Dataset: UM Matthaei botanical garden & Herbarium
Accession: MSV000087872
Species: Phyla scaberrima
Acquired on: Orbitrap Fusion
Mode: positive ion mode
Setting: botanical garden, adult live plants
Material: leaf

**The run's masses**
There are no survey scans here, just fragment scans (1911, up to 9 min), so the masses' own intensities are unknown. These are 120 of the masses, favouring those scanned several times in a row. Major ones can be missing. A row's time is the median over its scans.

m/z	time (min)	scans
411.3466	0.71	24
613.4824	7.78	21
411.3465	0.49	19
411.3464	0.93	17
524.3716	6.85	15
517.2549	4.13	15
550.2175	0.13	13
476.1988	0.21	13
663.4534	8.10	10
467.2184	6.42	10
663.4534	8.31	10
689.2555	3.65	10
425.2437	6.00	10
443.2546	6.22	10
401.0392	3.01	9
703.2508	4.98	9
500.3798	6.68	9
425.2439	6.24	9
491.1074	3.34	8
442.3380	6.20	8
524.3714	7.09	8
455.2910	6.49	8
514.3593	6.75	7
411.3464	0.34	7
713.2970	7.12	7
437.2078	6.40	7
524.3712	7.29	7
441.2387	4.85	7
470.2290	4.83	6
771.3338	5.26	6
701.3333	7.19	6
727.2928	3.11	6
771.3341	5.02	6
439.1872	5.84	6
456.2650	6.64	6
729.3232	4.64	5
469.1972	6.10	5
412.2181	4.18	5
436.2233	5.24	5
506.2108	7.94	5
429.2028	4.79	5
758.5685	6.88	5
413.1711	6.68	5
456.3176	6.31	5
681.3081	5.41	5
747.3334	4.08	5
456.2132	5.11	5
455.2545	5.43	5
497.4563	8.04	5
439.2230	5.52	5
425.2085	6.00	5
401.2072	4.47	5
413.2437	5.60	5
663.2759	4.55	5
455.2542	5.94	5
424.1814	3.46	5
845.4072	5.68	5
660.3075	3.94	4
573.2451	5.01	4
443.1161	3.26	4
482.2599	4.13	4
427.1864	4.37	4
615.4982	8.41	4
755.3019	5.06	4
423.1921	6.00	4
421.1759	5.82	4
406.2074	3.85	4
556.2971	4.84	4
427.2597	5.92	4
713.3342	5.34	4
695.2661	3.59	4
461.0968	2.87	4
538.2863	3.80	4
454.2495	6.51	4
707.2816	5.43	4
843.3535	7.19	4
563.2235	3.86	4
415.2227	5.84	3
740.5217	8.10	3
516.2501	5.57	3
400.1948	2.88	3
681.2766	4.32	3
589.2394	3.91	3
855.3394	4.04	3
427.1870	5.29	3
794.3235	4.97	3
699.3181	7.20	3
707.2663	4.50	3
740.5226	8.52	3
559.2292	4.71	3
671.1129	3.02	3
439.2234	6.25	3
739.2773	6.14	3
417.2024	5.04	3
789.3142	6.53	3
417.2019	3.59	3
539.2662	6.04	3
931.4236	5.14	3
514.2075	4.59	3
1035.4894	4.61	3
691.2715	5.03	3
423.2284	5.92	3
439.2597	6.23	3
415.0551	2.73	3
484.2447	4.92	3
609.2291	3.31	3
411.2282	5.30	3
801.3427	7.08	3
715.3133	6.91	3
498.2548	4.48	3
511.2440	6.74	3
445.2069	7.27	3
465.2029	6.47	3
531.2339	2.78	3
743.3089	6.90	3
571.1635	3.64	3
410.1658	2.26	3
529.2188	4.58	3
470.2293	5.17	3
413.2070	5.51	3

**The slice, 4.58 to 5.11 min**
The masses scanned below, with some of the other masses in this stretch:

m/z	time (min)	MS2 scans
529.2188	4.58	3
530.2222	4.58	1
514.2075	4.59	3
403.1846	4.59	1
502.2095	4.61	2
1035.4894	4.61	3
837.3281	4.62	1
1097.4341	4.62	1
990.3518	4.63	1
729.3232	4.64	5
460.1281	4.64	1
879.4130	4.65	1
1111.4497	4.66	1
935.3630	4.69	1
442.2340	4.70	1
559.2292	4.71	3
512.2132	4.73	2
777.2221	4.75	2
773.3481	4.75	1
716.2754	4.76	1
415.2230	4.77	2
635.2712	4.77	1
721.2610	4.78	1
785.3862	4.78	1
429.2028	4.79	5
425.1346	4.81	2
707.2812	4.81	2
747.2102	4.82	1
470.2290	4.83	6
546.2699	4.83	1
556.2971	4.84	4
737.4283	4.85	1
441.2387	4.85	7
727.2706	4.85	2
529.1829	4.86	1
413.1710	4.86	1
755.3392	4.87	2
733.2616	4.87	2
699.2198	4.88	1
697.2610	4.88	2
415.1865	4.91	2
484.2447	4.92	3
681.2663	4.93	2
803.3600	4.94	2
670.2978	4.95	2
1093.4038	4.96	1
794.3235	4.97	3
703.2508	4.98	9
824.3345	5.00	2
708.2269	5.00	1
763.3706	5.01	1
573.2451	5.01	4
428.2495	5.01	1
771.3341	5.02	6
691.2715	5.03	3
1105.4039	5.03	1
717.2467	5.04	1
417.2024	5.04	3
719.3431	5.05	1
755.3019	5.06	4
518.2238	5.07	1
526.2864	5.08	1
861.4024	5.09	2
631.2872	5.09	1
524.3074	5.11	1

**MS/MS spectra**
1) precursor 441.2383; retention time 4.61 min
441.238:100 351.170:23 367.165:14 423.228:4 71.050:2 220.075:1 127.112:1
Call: C25H33N2O5+; most likely C25H32N2O5 as [M+H]+. No structure assigned.
Peak assignments: 441.238: C25H33N2O5+ precursor; 423.228: C25H31N2O4+ (loss of H2O); 367.165: C21H23N2O4+ (loss of C4H10O); 351.170: C21H23N2O3+ (loss of C4H10O2); 220.075: C15H10NO+; 127.112: C8H15O+; 71.050: C4H7O+

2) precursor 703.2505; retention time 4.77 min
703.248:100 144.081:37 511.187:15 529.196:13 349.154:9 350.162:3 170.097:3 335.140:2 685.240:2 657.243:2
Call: By mass alone: 170.097 C12H12N+, 144.081 C10H10N+. Tentative formulas, best first: C37H39N2O12+, score 0.48. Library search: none.

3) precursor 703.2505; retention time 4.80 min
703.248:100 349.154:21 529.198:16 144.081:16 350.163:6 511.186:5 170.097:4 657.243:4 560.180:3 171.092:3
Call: The ion is best explained as C23H42F3N4O17+.
Peak assignments: 703.248: C23H42F3N4O17+ precursor; 657.243: C22H40F3N4O15+ (loss of CH2O2); 529.198: C16H32F3N4O12+ (loss of C7H10O5); 350.163: C12H26F2NO8+; 349.154: C21H21N2O3+; 171.092: C11H11N2+; 144.081: C10H10N+

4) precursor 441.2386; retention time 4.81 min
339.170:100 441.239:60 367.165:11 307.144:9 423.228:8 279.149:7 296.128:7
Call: The ion is C25H33N2O5+.
Peak assignments: 441.239: C25H33N2O5+ precursor; 423.228: C25H31N2O4+ (loss of H2O); 367.165: C21H23N2O4+ (loss of C4H10O); 339.170: C20H23N2O3+ (loss of C5H10O2); 307.144: C19H19N2O2+ (loss of C6H14O3); 296.128: C18H18NO3+ (loss of C7H15NO2); 279.149: C18H19N2O+ (loss of C7H14O4)

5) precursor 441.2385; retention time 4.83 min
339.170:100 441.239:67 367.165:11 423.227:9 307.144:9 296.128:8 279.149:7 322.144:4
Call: The ion is C25H33N2O5+.
Peak assignments: 441.239: C25H33N2O5+ precursor; 423.227: C25H31N2O4+ (loss of H2O); 367.165: C21H23N2O4+ (loss of C4H10O); 339.170: C20H23N2O3+ (loss of C5H10O2); 322.144: C20H20NO3+ (loss of C5H13NO2); 307.144: C19H19N2O2+ (loss of C6H14O3); 296.128: C18H18NO3+ (loss of C7H15NO2); 279.149: C18H19N2O+ (loss of C7H14O4)

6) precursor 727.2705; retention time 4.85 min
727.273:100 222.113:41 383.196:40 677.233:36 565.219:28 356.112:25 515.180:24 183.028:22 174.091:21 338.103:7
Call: Losses from the precursor: C6H10O5 to 565.219. Formula: undetermined. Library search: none.

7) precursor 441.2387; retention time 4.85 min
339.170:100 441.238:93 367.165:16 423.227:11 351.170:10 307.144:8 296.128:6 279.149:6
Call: The ion is C25H33N2O5+.
Peak assignments: 441.238: C25H33N2O5+ precursor; 423.227: C25H31N2O4+ (loss of H2O); 367.165: C21H23N2O4+ (loss of C4H10O); 351.170: C21H23N2O3+ (loss of C4H10O2); 339.170: C20H23N2O3+ (loss of C5H10O2); 307.144: C19H19N2O2+ (loss of C6H14O3); 296.128: C18H18NO3+ (loss of C7H15NO2); 279.149: C18H19N2O+ (loss of C7H14O4)

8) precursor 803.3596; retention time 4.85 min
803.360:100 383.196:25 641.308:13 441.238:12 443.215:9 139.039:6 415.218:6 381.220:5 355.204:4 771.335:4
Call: Losses from the precursor: CH4O to 771.335, C6H10O5 to 641.308. By mass alone: 139.039 C7H7O3+. Formula: undetermined. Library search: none.

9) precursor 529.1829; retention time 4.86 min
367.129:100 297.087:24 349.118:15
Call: Tentative composition C29H30NaO8+. This ion alone may not settle the call.

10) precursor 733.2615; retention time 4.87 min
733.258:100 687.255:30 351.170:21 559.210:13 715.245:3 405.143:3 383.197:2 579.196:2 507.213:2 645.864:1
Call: Tentative composition C36H43O16+. What was isolated is the M+2 isotope of that ion.

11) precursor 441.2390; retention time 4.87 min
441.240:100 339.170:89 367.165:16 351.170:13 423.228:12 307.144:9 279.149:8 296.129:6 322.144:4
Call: C25H33N2O5+; most likely C25H32N2O5 as [M+H]+. No structure assigned.
Peak assignments: 441.240: C25H33N2O5+ precursor; 423.228: C25H31N2O4+ (loss of H2O); 367.165: C21H23N2O4+ (loss of C4H10O); 351.170: C21H23N2O3+ (loss of C4H10O2); 339.170: C20H23N2O3+ (loss of C5H10O2); 322.144: C20H20NO3+ (loss of C5H13NO2); 307.144: C19H19N2O2+ (loss of C6H14O3); 296.129: C18H18NO3+ (loss of C7H15NO2); 279.149: C18H19N2O+ (loss of C7H14O4)

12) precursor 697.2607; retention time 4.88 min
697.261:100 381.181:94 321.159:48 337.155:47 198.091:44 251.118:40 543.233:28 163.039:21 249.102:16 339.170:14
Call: Tentative composition C35H41N2O13+.
Peak assignments: 697.261: C35H41N2O13+ precursor; 543.233: C28H35N2O9+ (loss of C7H6O4); 381.181: C22H25N2O4+; 339.170: C20H23N2O3+; 337.155: C20H21N2O3+; 321.159: C20H21N2O2+; 251.118: C16H15N2O+; 249.102: C16H13N2O+; 198.091: C13H12NO+; 163.039: C9H7O3+

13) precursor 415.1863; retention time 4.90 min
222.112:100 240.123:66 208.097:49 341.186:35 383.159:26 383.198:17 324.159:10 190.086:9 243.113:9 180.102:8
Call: C22H27N2O6+; most likely C22H26N2O6 as [M+H]+. No structure assigned.
Peak assignments: 341.186: C20H25N2O3+ (loss of C2H2O3); 324.159: C20H22NO3+ (loss of C2H5NO3); 243.113: C14H15N2O2+ (loss of C8H12O4); 240.123: C12H18NO4+ (loss of C10H9NO2); 222.112: C12H16NO3+ (loss of C10H11NO3); 208.097: C11H14NO3+; 190.086: C11H12NO2+; 180.102: C10H14NO2+

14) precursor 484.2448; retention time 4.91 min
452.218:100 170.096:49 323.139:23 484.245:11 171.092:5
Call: C26H34N3O6+; most likely C26H33N3O6 as [M+H]+. No structure assigned.
Peak assignments: 484.245: C26H34N3O6+ precursor; 452.218: C25H30N3O5+ (loss of CH4O); 323.139: C19H19N2O3+ (loss of C7H15NO3); 171.092: C11H11N2+; 170.096: C12H12N+

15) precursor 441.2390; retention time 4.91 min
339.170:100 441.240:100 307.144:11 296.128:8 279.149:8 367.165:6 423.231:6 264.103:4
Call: C25H33N2O5+; most likely C25H32N2O5 as [M+H]+. No structure assigned.
Peak assignments: 441.240: C25H33N2O5+ precursor; 367.165: C21H23N2O4+ (loss of C4H10O); 339.170: C20H23N2O3+ (loss of C5H10O2); 307.144: C19H19N2O2+ (loss of C6H14O3); 296.128: C18H18NO3+ (loss of C7H15NO2); 279.149: C18H19N2O+ (loss of C7H14O4); 264.103: C17H14NO2+ (loss of C8H19NO3)

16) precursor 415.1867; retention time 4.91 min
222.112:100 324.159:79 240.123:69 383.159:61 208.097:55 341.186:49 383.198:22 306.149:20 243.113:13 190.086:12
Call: The ion is C22H27N2O6+.
Peak assignments: 341.186: C20H25N2O3+ (loss of C2H2O3); 324.159: C20H22NO3+ (loss of C2H5NO3); 306.149: C20H20NO2+ (loss of C2H7NO4); 243.113: C14H15N2O2+ (loss of C8H12O4); 240.123: C12H18NO4+ (loss of C10H9NO2); 222.112: C12H16NO3+ (loss of C10H11NO3); 208.097: C11H14NO3+; 190.086: C11H12NO2+

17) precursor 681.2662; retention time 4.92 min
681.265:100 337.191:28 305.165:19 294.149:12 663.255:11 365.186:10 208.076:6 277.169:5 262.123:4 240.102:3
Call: Losses from the precursor: H2O to 663.255. Tentative formulas, best first: C35H41N2O12+, score 0.34. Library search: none.

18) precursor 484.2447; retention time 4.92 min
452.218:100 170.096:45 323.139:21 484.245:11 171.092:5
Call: C26H34N3O6+; most likely C26H33N3O6 as [M+H]+. No structure assigned.
Peak assignments: 484.245: C26H34N3O6+ precursor; 452.218: C25H30N3O5+ (loss of CH4O); 323.139: C19H19N2O3+ (loss of C7H15NO3); 171.092: C11H11N2+; 170.096: C12H12N+

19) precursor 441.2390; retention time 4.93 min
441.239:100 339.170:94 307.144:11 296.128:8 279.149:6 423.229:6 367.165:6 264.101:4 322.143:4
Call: C25H33N2O5+; most likely C25H32N2O5 as [M+H]+. No structure assigned.
Peak assignments: 441.239: C25H33N2O5+ precursor; 423.229: C25H31N2O4+ (loss of H2O); 367.165: C21H23N2O4+ (loss of C4H10O); 339.170: C20H23N2O3+ (loss of C5H10O2); 322.143: C20H20NO3+ (loss of C5H13NO2); 307.144: C19H19N2O2+ (loss of C6H14O3); 296.128: C18H18NO3+ (loss of C7H15NO2); 279.149: C18H19N2O+ (loss of C7H14O4); 264.101: C17H14NO2+ (loss of C8H19NO3)

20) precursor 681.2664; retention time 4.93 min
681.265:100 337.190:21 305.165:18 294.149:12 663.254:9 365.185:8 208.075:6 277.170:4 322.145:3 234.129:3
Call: Formula only (level 4): C33H40ClF3N4O6, [M+H]+.
Peak assignments: 681.265: C33H41ClF3N4O6+ precursor; 663.254: C33H39ClF3N4O5+ (loss of H2O); 305.165: C20H21N2O+; 294.149: C19H20NO2+; 277.170: C19H21N2+; 208.075: C14H10NO+

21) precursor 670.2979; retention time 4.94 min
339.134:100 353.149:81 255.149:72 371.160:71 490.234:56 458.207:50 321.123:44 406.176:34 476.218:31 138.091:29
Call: Losses from the precursor: C6H12O6 to 490.234. By mass alone: 138.091 C8H12NO+. Formula: undetermined. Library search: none.

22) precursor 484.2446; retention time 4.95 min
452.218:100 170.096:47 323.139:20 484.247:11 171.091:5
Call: C26H34N3O6+; most likely C26H33N3O6 as [M+H]+. No structure assigned.
Peak assignments: 484.247: C26H34N3O6+ precursor; 452.218: C25H30N3O5+ (loss of CH4O); 323.139: C19H19N2O3+ (loss of C7H15NO3); 171.091: C11H11N2+; 170.096: C12H12N+

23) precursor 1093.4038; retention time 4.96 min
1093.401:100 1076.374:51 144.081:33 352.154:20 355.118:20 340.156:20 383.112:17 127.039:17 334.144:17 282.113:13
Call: By mass alone: 144.081 C10H10N+, 127.039 C6H7O3+. Formula: undetermined. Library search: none.

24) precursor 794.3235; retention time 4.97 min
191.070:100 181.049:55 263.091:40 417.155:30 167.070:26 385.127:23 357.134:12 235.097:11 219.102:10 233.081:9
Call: C38H52NO17+; most likely C38H48O17 as [M+NH4]+. No structure assigned. Likely class: Lignan glycosides.
Peak assignments: 417.155: C22H25O8+; 385.127: C21H21O7+; 357.134: C20H21O6+; 263.091: C14H15O5+; 235.097: C13H15O4+; 233.081: C13H13O4+; 219.102: C13H15O3+; 191.070: C11H11O3+; 181.049: C9H9O4+; 167.070: C9H11O3+

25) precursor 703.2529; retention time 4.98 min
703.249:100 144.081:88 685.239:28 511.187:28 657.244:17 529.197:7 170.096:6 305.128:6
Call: Appears at about the same time as scan 20, and together they fit one molecule, C33H40ClF3N4O6, as [M+H]+ there and [M+Na]+ here. From this scan alone: Level 4: C34H39FN2O13 | [M+H]+.
Peak assignments: 703.249: C34H40FN2O13+ precursor; 685.239: C34H38FN2O12+ (loss of H2O); 657.244: C33H38FN2O11+ (loss of CH2O2); 529.197: C27H30FN2O8+ (loss of C7H10O5); 511.187: C27H28FN2O7+ (loss of C7H12O6); 305.128: C19H17N2O2+; 170.096: C12H12N+; 144.081: C10H10N+

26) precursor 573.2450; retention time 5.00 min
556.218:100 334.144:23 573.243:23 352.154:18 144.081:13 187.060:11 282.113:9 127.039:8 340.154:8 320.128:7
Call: Losses from the precursor: NH3 to 556.218. Tentative formulas, best first: C29H37N2O10+, score 0.59; C30H41N2O5S2+, score 0.26. The first would be C29H33NO10 as [M+NH4]+. Under C29H37N2O10+: assigned ions: 556.218 C29H34NO10+, 352.154 C21H22NO4+, 340.154 C20H22NO4+, 334.144 C21H20NO3+, 320.128 C20H18NO3+, 282.113 C17H16NO3+, 187.060 C8H11O5+, 144.081 C10H10N+, 127.039 C6H7O3+. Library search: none.

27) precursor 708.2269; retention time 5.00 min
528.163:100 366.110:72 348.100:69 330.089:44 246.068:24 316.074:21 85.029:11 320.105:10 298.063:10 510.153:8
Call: Losses from the precursor: C6H12O6 to 528.163. Tentative formulas, best first: C29H43NO17P+, score 0.21. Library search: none.

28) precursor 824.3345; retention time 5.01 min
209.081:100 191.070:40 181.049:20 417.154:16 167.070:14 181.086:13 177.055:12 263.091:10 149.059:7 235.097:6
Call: C39H54NO18+; most likely C39H50O18 as [M+NH4]+. No structure assigned.
Possible structures for C39H50O18 [M+NH4]+ (probability): 0.09 COc1cc(C2OCC3C(c4cc(OC)c(OC(CO)C(O)c5cc(OC)c(OC6OC(CO)C(O)C(O)C6O)c(OC)c5)c(OC)c4)OCC23)cc(OC)c1O; 0.07 COc1cc(C(O)C(CO)Oc2c(OC)cc(C3OCC4C(c5cc(OC)c(OC6OC(CO)C(O)C(O)C6O)c(OC)c5)OCC34)cc2OC)cc(OC)c1O; 0.84 none of these
Peak assignments: 417.154: C22H25O8+; 263.091: C14H15O5+; 235.097: C13H15O4+; 209.081: C11H13O4+; 191.070: C11H11O3+; 181.086: C10H13O3+; 181.049: C9H9O4+; 177.055: C10H9O3+; 167.070: C9H11O3+; 149.059: C9H9O2+

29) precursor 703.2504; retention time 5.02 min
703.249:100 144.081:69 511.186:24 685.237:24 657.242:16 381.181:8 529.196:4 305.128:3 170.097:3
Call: Comes out with scan 20, and the two masses fit one molecule, C33H40ClF3N4O6, as [M+H]+ there and [M+Na]+ here. From this scan alone: Ion C35H41F2N2O9S+; neutral C35H40F2N2O9S, RDBE 16; structure open.
Peak assignments: 703.249: C35H41F2N2O9S+ precursor; 685.237: C35H39F2N2O8S+ (loss of H2O); 657.242: C34H40FNO9S+•; 511.186: C28H29F2N2O3S+ (loss of C7H12O6); 305.128: C19H17N2O2+; 170.097: C12H12N+; 144.081: C10H10N+

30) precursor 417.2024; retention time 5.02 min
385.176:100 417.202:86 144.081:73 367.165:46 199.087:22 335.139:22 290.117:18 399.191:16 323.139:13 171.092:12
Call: C22H29N2O6+; most likely C22H28N2O6 as [M+H]+. No structure assigned.
Peak assignments: 417.202: C22H29N2O6+ precursor; 399.191: C22H27N2O5+ (loss of H2O); 385.176: C21H25N2O5+ (loss of CH4O); 367.165: C21H23N2O4+; 335.139: C20H19N2O3+; 323.139: C19H19N2O3+; 290.117: C19H16NO2+; 199.087: C12H11N2O+; 171.092: C11H11N2+; 144.081: C10H10N+

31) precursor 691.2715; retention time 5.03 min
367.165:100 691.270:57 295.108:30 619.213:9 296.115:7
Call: Losses from the precursor: C12H20O10 to 367.165. Tentative formulas, best first: C33H43N2O14+, score 0.18. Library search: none.

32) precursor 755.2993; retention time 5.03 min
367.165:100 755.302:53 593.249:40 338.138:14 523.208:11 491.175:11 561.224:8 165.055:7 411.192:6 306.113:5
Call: Tentative composition C38H47N2O14+.
Peak assignments: 755.302: C38H47N2O14+ precursor; 593.249: C32H37N2O9+ (loss of C6H10O5); 561.224: C31H33N2O8+ (loss of C7H14O6); 523.208: C28H31N2O8+; 491.175: C21H31O13+; 411.192: C23H27N2O5+; 367.165: C21H23N2O4+; 338.138: C20H20NO4+; 306.113: C19H16NO3+; 165.055: C9H9O3+

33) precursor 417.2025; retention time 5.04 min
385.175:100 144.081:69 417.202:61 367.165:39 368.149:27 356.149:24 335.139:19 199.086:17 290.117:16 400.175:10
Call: C22H29N2O6+; most likely C22H28N2O6 as [M+H]+. No structure assigned.
Peak assignments: 417.202: C22H29N2O6+ precursor; 400.175: C22H26NO6+ (loss of NH3); 385.175: C21H25N2O5+ (loss of CH4O); 368.149: C21H22NO5+; 367.165: C21H23N2O4+; 356.149: C20H22NO5+ (loss of C2H7NO); 335.139: C20H19N2O3+; 290.117: C19H16NO2+; 199.086: C12H11N2O+; 144.081: C10H10N+

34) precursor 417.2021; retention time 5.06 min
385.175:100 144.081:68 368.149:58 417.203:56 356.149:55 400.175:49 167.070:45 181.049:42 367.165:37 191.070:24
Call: C22H29N2O6+; most likely C22H28N2O6 as [M+H]+. No structure assigned.
Peak assignments: 417.203: C22H29N2O6+ precursor; 400.175: C22H26NO6+ (loss of NH3); 385.175: C21H25N2O5+ (loss of CH4O); 368.149: C21H22NO5+; 367.165: C21H23N2O4+; 356.149: C20H22NO5+ (loss of C2H7NO); 191.070: C11H11O3+; 181.049: C9H9O4+; 167.070: C9H11O3+; 144.081: C10H10N+

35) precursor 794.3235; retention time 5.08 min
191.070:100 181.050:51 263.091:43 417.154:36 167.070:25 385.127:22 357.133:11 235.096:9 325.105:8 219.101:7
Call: C38H52NO17+; most likely C38H48O17 as [M+NH4]+. No structure assigned.
Peak assignments: 417.154: C22H25O8+; 385.127: C21H21O7+; 357.133: C20H21O6+; 263.091: C14H15O5+; 235.096: C13H15O4+; 219.101: C13H15O3+; 191.070: C11H11O3+; 181.050: C9H9O4+; 167.070: C9H11O3+

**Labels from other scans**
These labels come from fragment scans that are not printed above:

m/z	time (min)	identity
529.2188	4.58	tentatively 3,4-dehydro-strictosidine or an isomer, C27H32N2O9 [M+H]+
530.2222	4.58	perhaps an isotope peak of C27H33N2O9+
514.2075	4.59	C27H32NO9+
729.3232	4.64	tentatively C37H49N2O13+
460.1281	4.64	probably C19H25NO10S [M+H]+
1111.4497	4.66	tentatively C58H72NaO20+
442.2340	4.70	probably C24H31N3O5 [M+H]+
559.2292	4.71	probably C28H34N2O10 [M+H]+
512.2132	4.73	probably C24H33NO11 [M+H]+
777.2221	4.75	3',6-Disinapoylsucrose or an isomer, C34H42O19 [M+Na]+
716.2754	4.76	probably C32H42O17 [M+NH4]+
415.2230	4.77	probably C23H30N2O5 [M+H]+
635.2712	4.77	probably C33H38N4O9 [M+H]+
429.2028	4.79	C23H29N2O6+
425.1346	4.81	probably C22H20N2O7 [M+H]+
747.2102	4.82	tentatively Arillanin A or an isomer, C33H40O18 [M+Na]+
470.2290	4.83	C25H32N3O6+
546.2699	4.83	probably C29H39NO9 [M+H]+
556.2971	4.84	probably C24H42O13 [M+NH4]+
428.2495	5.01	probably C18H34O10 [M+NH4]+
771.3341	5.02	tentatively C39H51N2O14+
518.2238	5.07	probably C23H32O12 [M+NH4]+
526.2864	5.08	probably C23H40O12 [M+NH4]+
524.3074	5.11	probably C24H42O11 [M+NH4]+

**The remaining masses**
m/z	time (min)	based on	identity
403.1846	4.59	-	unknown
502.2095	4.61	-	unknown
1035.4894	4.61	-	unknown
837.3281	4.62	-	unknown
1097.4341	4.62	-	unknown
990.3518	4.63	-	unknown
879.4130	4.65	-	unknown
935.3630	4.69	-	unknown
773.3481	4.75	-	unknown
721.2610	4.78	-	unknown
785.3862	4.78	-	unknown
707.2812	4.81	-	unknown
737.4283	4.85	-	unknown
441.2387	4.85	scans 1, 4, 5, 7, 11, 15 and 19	probably C25H32N2O5 [M+H]+
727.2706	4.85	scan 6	unknown
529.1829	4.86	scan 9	tentatively C29H30NaO8+
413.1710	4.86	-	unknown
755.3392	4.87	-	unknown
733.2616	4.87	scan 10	perhaps an isotope peak of C36H43O16+
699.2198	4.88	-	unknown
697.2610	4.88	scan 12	tentatively C35H41N2O13+
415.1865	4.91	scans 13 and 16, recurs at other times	probably C22H26N2O6 [M+H]+ (perhaps background, or a peak's tail)
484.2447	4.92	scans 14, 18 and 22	probably C26H33N3O6 [M+H]+
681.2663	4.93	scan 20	probably C33H40ClF3N4O6 [M+H]+
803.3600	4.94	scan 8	unknown
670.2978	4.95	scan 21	unknown
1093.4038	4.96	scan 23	unknown
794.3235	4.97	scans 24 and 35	probably C38H48O17 [M+NH4]+
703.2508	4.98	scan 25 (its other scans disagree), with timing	probably C34H39FN2O13 [M+H]+, though it may just be [M+Na]+ of the molecule that gives 681.2663 (C33H40ClF3N4O6)
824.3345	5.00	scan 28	probably C39H50O18 [M+NH4]+
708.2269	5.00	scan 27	unknown
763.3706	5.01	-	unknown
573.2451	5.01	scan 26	unknown
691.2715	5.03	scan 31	unknown
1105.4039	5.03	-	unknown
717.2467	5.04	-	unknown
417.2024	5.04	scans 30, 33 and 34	probably C22H28N2O6 [M+H]+
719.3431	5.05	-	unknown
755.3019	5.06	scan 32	tentatively C38H47N2O14+
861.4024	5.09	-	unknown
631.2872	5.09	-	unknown